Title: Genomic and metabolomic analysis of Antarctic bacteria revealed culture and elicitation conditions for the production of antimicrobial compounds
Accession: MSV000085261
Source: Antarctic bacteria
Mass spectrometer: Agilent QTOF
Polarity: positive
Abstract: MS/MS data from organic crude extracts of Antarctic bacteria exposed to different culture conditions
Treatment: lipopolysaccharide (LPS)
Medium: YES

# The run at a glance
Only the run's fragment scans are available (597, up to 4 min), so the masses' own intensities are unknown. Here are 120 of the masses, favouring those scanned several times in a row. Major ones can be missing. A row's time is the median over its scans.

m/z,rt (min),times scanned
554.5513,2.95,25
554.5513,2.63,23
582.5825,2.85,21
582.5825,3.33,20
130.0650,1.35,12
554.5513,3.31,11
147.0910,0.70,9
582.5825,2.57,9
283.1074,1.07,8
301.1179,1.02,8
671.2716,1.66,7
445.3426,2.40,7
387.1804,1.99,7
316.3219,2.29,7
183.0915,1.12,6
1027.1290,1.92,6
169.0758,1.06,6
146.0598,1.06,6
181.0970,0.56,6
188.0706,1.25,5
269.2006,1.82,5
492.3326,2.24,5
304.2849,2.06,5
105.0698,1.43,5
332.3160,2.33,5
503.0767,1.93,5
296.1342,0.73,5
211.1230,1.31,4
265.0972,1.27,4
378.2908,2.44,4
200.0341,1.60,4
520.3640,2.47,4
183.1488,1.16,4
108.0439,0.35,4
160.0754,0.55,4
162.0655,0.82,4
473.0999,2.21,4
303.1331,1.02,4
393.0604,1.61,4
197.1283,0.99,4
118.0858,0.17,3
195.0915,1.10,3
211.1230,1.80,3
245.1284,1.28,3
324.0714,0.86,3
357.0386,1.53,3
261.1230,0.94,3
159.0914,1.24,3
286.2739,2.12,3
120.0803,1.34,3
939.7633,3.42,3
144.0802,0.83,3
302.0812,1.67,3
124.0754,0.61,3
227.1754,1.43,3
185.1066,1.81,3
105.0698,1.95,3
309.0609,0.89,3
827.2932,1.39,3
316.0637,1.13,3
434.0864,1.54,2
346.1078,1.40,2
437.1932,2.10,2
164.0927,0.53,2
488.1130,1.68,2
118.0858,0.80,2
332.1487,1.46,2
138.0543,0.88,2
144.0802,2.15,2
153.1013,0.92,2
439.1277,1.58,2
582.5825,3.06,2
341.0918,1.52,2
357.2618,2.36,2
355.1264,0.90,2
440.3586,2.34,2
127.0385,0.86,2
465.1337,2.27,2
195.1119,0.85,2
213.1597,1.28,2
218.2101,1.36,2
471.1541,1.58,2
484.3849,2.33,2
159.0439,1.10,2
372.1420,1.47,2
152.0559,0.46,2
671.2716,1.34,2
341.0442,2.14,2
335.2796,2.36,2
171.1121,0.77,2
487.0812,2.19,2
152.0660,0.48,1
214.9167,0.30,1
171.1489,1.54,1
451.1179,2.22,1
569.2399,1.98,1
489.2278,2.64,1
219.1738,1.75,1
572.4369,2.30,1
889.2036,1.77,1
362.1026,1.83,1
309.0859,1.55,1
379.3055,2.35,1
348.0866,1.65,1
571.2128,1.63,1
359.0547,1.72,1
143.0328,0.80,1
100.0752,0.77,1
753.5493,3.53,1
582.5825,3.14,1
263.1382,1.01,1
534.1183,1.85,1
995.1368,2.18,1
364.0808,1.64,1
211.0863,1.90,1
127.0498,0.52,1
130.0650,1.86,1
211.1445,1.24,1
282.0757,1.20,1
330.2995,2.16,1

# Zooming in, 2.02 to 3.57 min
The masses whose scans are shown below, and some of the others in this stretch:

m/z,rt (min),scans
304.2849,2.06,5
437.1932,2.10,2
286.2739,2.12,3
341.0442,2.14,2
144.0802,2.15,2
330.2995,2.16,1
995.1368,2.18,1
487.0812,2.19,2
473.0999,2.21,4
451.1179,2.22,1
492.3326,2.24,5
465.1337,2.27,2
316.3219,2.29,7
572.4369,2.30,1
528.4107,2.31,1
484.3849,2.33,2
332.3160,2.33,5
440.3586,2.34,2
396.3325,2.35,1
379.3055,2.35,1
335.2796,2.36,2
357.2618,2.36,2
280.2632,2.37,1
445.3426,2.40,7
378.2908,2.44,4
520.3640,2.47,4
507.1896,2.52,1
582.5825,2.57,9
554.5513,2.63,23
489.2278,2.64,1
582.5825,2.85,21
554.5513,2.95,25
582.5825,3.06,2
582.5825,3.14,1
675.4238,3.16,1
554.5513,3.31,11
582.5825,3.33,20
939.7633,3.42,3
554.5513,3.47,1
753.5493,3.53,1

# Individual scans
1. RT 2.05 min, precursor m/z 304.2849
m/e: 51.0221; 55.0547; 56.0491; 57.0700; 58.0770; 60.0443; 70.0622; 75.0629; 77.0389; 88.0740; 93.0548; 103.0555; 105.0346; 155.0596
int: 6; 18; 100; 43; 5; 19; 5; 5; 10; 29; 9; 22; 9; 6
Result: Likely formula C17H37NO3 ([M+H]+, ion C17H38NO3+). Estimated probability 0.73.
Annotated peaks: m/z 93.0548 C3H9O3+ | m/z 88.0740 C4H10NO+ | m/z 77.0389 C6H5+ | m/z 60.0443 C2H6NO+ | m/z 57.0700 C4H9+ | m/z 56.0491 C3H6N+ | m/z 55.0547 C4H7+ | m/z 51.0221 C4H3+
Structure candidates for C17H37NO3 [M+H]+, most likely first: N,N-bis(2-hydroxyethyl)tridecan-1-amine oxide, CCCCCCCCCCCCC[N+]([O-])(CCO)CCO 0.12 | CCCCCCCCCCCC[N+]([O-])(CCO)CCCO (in silico) 0.03 | other 0.85

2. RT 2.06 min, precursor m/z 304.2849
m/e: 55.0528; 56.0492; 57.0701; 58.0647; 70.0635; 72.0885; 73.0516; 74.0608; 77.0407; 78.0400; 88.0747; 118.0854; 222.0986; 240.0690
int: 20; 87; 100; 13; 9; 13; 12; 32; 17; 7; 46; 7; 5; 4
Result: Likely formula C17H37NO3 ([M+H]+, ion C17H38NO3+). Estimated probability 0.75.
Annotated peaks: m/z 118.0854 C5H12NO2+ loss of C12H26O | m/z 88.0747 C4H10NO+ | m/z 74.0608 C3H8NO+ | m/z 70.0635 C4H8N+ | m/z 58.0647 C3H8N+ | m/z 57.0701 C4H9+ | m/z 56.0492 C3H6N+ | m/z 55.0528 C4H7+
Structure candidates for C17H37NO3 [M+H]+, most likely first: N,N-bis(2-hydroxyethyl)tridecan-1-amine oxide, CCCCCCCCCCCCC[N+]([O-])(CCO)CCO 0.12 | CCCCCCCCCCCC[N+]([O-])(CCO)CCCO (in silico) 0.03 | other 0.85

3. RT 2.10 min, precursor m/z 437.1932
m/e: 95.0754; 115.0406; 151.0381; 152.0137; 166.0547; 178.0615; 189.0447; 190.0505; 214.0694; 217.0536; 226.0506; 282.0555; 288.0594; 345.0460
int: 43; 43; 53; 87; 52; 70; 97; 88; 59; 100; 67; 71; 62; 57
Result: Ion formula probably C24H30NaO6+. This scan alone may not settle the call. Much of the strong signal is not assigned to this ion.

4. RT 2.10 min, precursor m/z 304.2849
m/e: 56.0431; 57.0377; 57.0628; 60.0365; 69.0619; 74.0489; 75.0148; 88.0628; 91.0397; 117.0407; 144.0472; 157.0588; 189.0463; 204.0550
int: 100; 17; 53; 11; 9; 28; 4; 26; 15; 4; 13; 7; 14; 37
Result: Ion formula probably C17H38NO3+. Another ion of the same compound would help confirm this. Much of the strong signal is not assigned to this ion.

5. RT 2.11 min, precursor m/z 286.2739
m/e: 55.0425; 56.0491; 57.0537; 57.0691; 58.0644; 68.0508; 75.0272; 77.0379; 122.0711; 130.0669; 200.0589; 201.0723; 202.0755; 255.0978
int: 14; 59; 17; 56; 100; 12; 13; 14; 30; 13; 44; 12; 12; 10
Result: Ion formula probably C17H36NO2+. Estimated probability 0.81.
Annotated peaks: m/z 77.0379 C6H5+ | m/z 68.0508 C4H6N+ | m/z 58.0644 C3H8N+ | m/z 57.0691 C4H9+ | m/z 56.0491 C3H6N+
Structure candidates for C17H35NO2 [M+H]+, most likely first: 3-aminopropyl tetradecanoate, CCCCCCCCCCCCCC(=O)OCCCN 0.14 | other 0.86

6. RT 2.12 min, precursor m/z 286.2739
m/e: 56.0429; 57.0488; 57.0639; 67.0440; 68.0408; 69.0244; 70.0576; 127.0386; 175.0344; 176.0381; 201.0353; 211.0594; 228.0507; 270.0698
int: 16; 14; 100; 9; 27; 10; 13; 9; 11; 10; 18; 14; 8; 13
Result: Ion formula probably C17H36NO2+. Much of the strong signal is not assigned to this ion.

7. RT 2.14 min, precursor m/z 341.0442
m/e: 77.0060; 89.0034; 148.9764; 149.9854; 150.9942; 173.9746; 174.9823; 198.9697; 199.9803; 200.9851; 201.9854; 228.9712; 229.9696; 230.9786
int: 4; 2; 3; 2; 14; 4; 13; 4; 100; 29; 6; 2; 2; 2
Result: Likely inorganic or metal-containing ion. Estimated probability 0.80.

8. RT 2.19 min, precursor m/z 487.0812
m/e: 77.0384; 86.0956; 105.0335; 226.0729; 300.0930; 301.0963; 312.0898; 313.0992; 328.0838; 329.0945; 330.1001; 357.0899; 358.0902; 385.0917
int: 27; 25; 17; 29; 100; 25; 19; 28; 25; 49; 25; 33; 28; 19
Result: Fragments with one fitting formula: 86.0956 C5H12N+. Often a marker: 86.0956 (leucine or isoleucine immonium); isomers are possible.

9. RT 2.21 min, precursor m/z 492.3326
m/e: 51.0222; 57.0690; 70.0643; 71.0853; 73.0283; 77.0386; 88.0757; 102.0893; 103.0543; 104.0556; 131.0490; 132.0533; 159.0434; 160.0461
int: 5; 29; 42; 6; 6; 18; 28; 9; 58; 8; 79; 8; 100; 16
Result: Fragments with one fitting formula: 103.0543 C8H7+, 88.0757 C4H10NO+, 77.0386 C6H5+, 73.0283 C3H5O2+, 71.0853 C5H11+, 70.0643 C4H8N+, 57.0690 C4H9+. Often a marker: 70.0643 (proline immonium); isomers are possible.

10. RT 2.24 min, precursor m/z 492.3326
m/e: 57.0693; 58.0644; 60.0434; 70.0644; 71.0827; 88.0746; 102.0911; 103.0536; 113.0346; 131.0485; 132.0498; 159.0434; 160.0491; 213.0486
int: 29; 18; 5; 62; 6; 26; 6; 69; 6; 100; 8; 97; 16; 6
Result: Fragments with one fitting formula: 88.0746 C4H10NO+, 70.0644 C4H8N+, 60.0434 C2H6NO+, 58.0644 C3H8N+, 57.0693 C4H9+. Often a marker: 70.0644 (proline immonium); isomers are possible.

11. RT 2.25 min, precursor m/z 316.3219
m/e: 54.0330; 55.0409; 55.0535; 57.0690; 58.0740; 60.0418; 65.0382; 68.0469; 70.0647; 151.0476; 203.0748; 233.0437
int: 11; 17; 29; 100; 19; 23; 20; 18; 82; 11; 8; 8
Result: [M+H]+ of C19H41NO2; a weak lead is 2-[2-hydroxyethyl(pentadecyl)amino]ethanol, CCCCCCCCCCCCCCCN(CCO)CCO or something close to it. Estimated probability 0.54. Likely class: Organonitrogen compounds.
Annotated peaks: m/z 70.0647 C4H8N+ | m/z 65.0382 C5H5+ | m/z 57.0690 C4H9+ | m/z 55.0535 C4H7+ | m/z 54.0330 C3H4N+

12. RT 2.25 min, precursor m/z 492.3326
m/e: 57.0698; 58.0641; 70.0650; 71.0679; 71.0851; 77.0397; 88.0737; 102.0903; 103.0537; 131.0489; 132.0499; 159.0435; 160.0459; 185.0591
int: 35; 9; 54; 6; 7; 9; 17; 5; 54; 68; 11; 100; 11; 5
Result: Fragments with one fitting formula: 71.0851 C5H11+, 70.0650 C4H8N+, 58.0641 C3H8N+, 57.0698 C4H9+. Often a marker: 70.0650 (proline immonium); isomers are possible.

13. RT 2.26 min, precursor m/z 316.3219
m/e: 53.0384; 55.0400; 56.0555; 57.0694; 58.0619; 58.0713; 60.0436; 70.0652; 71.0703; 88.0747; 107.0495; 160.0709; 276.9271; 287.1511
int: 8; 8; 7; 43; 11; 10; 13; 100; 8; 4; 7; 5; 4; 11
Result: Ion formula probably C19H42NO2+. Estimated probability 0.57.
Annotated peaks: m/z 70.0652 C4H8N+ | m/z 60.0436 C2H6NO+ | m/z 57.0694 C4H9+ | m/z 53.0384 C4H5+

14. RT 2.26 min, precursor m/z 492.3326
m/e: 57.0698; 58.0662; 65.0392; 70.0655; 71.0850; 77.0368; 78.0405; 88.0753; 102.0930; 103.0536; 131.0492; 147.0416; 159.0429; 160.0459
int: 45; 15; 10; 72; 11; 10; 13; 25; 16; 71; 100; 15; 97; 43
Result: Fragments with one fitting formula: 88.0753 C4H10NO+, 71.0850 C5H11+, 70.0655 C4H8N+, 65.0392 C5H5+, 58.0662 C3H8N+, 57.0698 C4H9+. Often a marker: 70.0655 (proline immonium); isomers are possible.

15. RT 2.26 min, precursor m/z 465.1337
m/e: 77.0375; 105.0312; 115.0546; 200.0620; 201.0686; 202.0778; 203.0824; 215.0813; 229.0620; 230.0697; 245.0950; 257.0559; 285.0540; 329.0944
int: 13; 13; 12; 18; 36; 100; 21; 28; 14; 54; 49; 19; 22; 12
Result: Fragments with one fitting formula: 115.0546 C9H7+.

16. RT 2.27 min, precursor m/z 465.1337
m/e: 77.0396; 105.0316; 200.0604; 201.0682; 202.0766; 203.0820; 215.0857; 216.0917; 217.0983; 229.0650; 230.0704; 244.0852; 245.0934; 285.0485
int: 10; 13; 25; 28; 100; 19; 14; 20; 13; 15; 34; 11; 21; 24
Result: Formula candidates: C17H25N2O13+ 0.17.

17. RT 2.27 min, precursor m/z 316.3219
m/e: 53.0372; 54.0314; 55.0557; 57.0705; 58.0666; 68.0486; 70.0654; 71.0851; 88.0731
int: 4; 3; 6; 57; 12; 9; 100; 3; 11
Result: [M+H]+ of C19H41NO2; a weak lead is 2-[2-hydroxyethyl(pentadecyl)amino]ethanol, CCCCCCCCCCCCCCCN(CCO)CCO or something close to it. Estimated probability 0.55. Likely class: Organonitrogen compounds.
Annotated peaks: m/z 70.0654 C4H8N+ | m/z 68.0486 C4H6N+ | m/z 57.0705 C4H9+ | m/z 53.0372 C4H5+

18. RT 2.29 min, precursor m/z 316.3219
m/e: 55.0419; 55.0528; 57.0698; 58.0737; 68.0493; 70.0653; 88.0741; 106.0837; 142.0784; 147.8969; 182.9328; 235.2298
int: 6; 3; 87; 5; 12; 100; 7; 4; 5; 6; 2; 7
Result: [M+H]+ of C19H41NO2; a weak lead is 2-[2-hydroxyethyl(pentadecyl)amino]ethanol, CCCCCCCCCCCCCCCN(CCO)CCO or something close to it. Estimated probability 0.56. Likely class: Organonitrogen compounds.
Annotated peaks: m/z 88.0741 C4H10NO+ | m/z 70.0653 C4H8N+ | m/z 68.0493 C4H6N+ | m/z 57.0698 C4H9+

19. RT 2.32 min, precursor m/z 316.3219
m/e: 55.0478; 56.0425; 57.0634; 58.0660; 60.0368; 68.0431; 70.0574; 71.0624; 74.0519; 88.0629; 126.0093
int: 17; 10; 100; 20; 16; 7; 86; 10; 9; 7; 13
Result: Ion formula probably C19H42NO2+. This scan alone may not settle the call. Much of the strong signal is not assigned to this ion.

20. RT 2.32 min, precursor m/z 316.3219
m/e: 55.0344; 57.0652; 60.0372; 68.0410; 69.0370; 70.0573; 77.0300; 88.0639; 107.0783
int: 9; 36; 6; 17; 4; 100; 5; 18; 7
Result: Ion formula probably C19H42NO2+. This scan alone may not settle the call. Much of the strong signal is not assigned to this ion.

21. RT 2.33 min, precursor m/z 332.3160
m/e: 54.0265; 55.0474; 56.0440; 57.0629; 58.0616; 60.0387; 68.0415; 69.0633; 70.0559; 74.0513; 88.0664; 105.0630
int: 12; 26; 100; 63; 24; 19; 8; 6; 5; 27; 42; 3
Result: Composition C19H42NO3+; not identified further. This scan alone may not settle the call. Much of the strong signal is not assigned to this ion.

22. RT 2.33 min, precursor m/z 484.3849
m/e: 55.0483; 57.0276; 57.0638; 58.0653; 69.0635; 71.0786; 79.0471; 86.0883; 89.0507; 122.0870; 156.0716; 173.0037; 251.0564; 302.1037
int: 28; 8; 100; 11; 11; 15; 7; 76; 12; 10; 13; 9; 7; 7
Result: Ion formula probably C24H54NO8+. This scan alone may not settle the call. Much of the strong signal is not assigned to this ion.

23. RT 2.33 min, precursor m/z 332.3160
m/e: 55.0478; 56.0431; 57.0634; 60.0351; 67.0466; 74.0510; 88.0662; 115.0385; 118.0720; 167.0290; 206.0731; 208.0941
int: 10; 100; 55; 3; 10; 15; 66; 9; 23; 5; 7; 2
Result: Composition C19H42NO3+; not identified further. This scan alone may not settle the call. Much of the strong signal is not assigned to this ion.

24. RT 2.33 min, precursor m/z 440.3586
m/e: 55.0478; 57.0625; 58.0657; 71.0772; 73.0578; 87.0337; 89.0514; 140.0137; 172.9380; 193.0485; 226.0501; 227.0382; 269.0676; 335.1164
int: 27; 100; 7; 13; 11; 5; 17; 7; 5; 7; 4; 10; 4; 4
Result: Ion formula probably C22H50NO7+. This scan alone may not settle the call. Much of the strong signal is not assigned to this ion.

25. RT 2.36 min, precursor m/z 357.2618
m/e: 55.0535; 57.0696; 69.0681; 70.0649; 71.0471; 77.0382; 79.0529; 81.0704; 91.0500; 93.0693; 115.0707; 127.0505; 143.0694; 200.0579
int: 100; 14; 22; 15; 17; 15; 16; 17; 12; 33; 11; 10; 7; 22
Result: Fragments with one fitting formula: 81.0704 C6H9+, 70.0649 C4H8N+, 69.0681 C5H9+, 57.0696 C4H9+, 55.0535 C4H7+. Often a marker: 70.0649 (proline immonium); isomers are possible.

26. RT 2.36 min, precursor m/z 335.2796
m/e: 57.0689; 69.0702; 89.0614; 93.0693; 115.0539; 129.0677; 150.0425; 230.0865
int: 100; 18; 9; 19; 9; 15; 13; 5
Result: Likely formula C18H38O5 ([M+H]+, ion C18H39O5+). Estimated probability 0.90. Likely class: Organooxygen compounds. This scan alone may not settle the call.
Annotated peaks: m/z 93.0693 C7H9+ | m/z 69.0702 C5H9+ | m/z 57.0689 C4H9+
Structure candidates for C18H38O5 [M+H]+, most likely first: 2-[2-[2-(2-decoxyethoxy)ethoxy]ethoxy]ethanol, CCCCCCCCCCOCCOCCOCCOCCO 0.38 | 2-[2-[2-[2-(3-methylnonoxy)ethoxy]ethoxy]ethoxy]ethanol, CCCCCCC(C)CCOCCOCCOCCOCCO 0.05 | other 0.57

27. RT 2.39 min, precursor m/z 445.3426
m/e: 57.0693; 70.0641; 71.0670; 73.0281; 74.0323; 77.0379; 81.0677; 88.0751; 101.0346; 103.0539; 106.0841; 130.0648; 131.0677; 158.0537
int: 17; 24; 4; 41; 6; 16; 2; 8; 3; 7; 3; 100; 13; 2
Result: Fragments with one fitting formula: 88.0751 C4H10NO+, 73.0281 C3H5O2+, 70.0641 C4H8N+, 57.0693 C4H9+. Often a marker: 70.0641 (proline immonium); isomers are possible.

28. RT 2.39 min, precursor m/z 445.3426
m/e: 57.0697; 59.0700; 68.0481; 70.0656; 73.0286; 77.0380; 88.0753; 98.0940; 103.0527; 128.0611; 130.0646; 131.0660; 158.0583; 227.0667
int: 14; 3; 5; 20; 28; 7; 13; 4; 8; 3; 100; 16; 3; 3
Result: Formula candidates: C27H45N2O3+ 0.18. Fragments with one fitting formula: 88.0753 C4H10NO+, 73.0286 C3H5O2+, 70.0656 C4H8N+, 57.0697 C4H9+. Often a marker: 70.0656 (proline immonium); isomers are possible.

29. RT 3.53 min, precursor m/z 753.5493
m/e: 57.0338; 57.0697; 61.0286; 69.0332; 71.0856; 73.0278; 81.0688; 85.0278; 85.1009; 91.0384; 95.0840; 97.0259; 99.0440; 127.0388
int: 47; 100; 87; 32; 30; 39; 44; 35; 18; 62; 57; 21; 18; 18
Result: Formula candidates: C43H77O10+ 0.33. Fragments with one fitting formula: 91.0384 C3H7O3+, 85.1009 C6H13+, 73.0278 C3H5O2+, 71.0856 C5H11+, 61.0286 C2H5O2+, 57.0697 C4H9+, 57.0338 C3H5O+.

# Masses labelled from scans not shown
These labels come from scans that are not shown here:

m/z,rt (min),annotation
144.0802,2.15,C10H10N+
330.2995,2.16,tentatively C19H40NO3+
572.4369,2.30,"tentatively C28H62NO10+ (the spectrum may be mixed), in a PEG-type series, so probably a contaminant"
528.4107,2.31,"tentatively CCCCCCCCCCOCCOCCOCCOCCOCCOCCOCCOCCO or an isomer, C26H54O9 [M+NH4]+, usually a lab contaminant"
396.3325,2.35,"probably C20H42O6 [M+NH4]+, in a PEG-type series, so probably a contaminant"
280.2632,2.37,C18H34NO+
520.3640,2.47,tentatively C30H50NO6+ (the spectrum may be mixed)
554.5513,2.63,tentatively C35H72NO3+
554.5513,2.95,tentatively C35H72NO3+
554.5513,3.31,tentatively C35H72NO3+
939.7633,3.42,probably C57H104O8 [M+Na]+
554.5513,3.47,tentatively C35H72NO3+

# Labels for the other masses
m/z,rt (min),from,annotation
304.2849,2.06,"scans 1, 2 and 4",probably C17H37NO3 [M+H]+
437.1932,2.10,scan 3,tentatively C24H30NaO6+ (the spectrum may be mixed)
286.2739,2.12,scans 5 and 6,tentatively C17H36NO2+
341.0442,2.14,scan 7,probably an inorganic or metal-containing ion
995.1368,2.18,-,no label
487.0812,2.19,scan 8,no label
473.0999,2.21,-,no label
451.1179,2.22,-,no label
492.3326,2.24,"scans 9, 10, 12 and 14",no label
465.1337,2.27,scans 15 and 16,no label
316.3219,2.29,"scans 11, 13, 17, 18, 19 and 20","tentatively 2-[2-hydroxyethyl(pentadecyl)amino]ethanol or an isomer, C19H41NO2 [M+H]+, usually a lab contaminant"
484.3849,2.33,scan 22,"tentatively C24H54NO8+ (the spectrum may be mixed), in a PEG-type series, so probably a contaminant"
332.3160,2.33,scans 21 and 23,probably C19H42NO3+ (the spectrum may be mixed)
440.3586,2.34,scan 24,"tentatively C22H50NO7+ (the spectrum may be mixed), in a PEG-type series, so probably a contaminant"
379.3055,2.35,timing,"probably [M+H]+ of the molecule that gives 396.3325 (C20H42O6), in a PEG-type series, so probably a contaminant"
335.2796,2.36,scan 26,probably C18H38O5 [M+H]+
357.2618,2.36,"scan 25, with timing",probably [M+Na]+ of the molecule that gives 335.2796 (C18H38O5)
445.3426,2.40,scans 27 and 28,no label
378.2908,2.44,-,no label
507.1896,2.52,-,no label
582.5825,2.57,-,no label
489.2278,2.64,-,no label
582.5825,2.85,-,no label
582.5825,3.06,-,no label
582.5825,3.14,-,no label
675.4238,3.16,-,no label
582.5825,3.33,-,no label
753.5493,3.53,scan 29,no label

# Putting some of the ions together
- At 2.35 min, 2 masses probably come from one molecule, C20H42O6, in a PEG-type series, so probably a contaminant: 396.3325 [M+NH4]+ and 379.3055 [M+H]+.
- At 2.36 min, 2 masses probably come from one molecule, C18H38O5: 335.2796 [M+H]+ and 357.2618 [M+Na]+.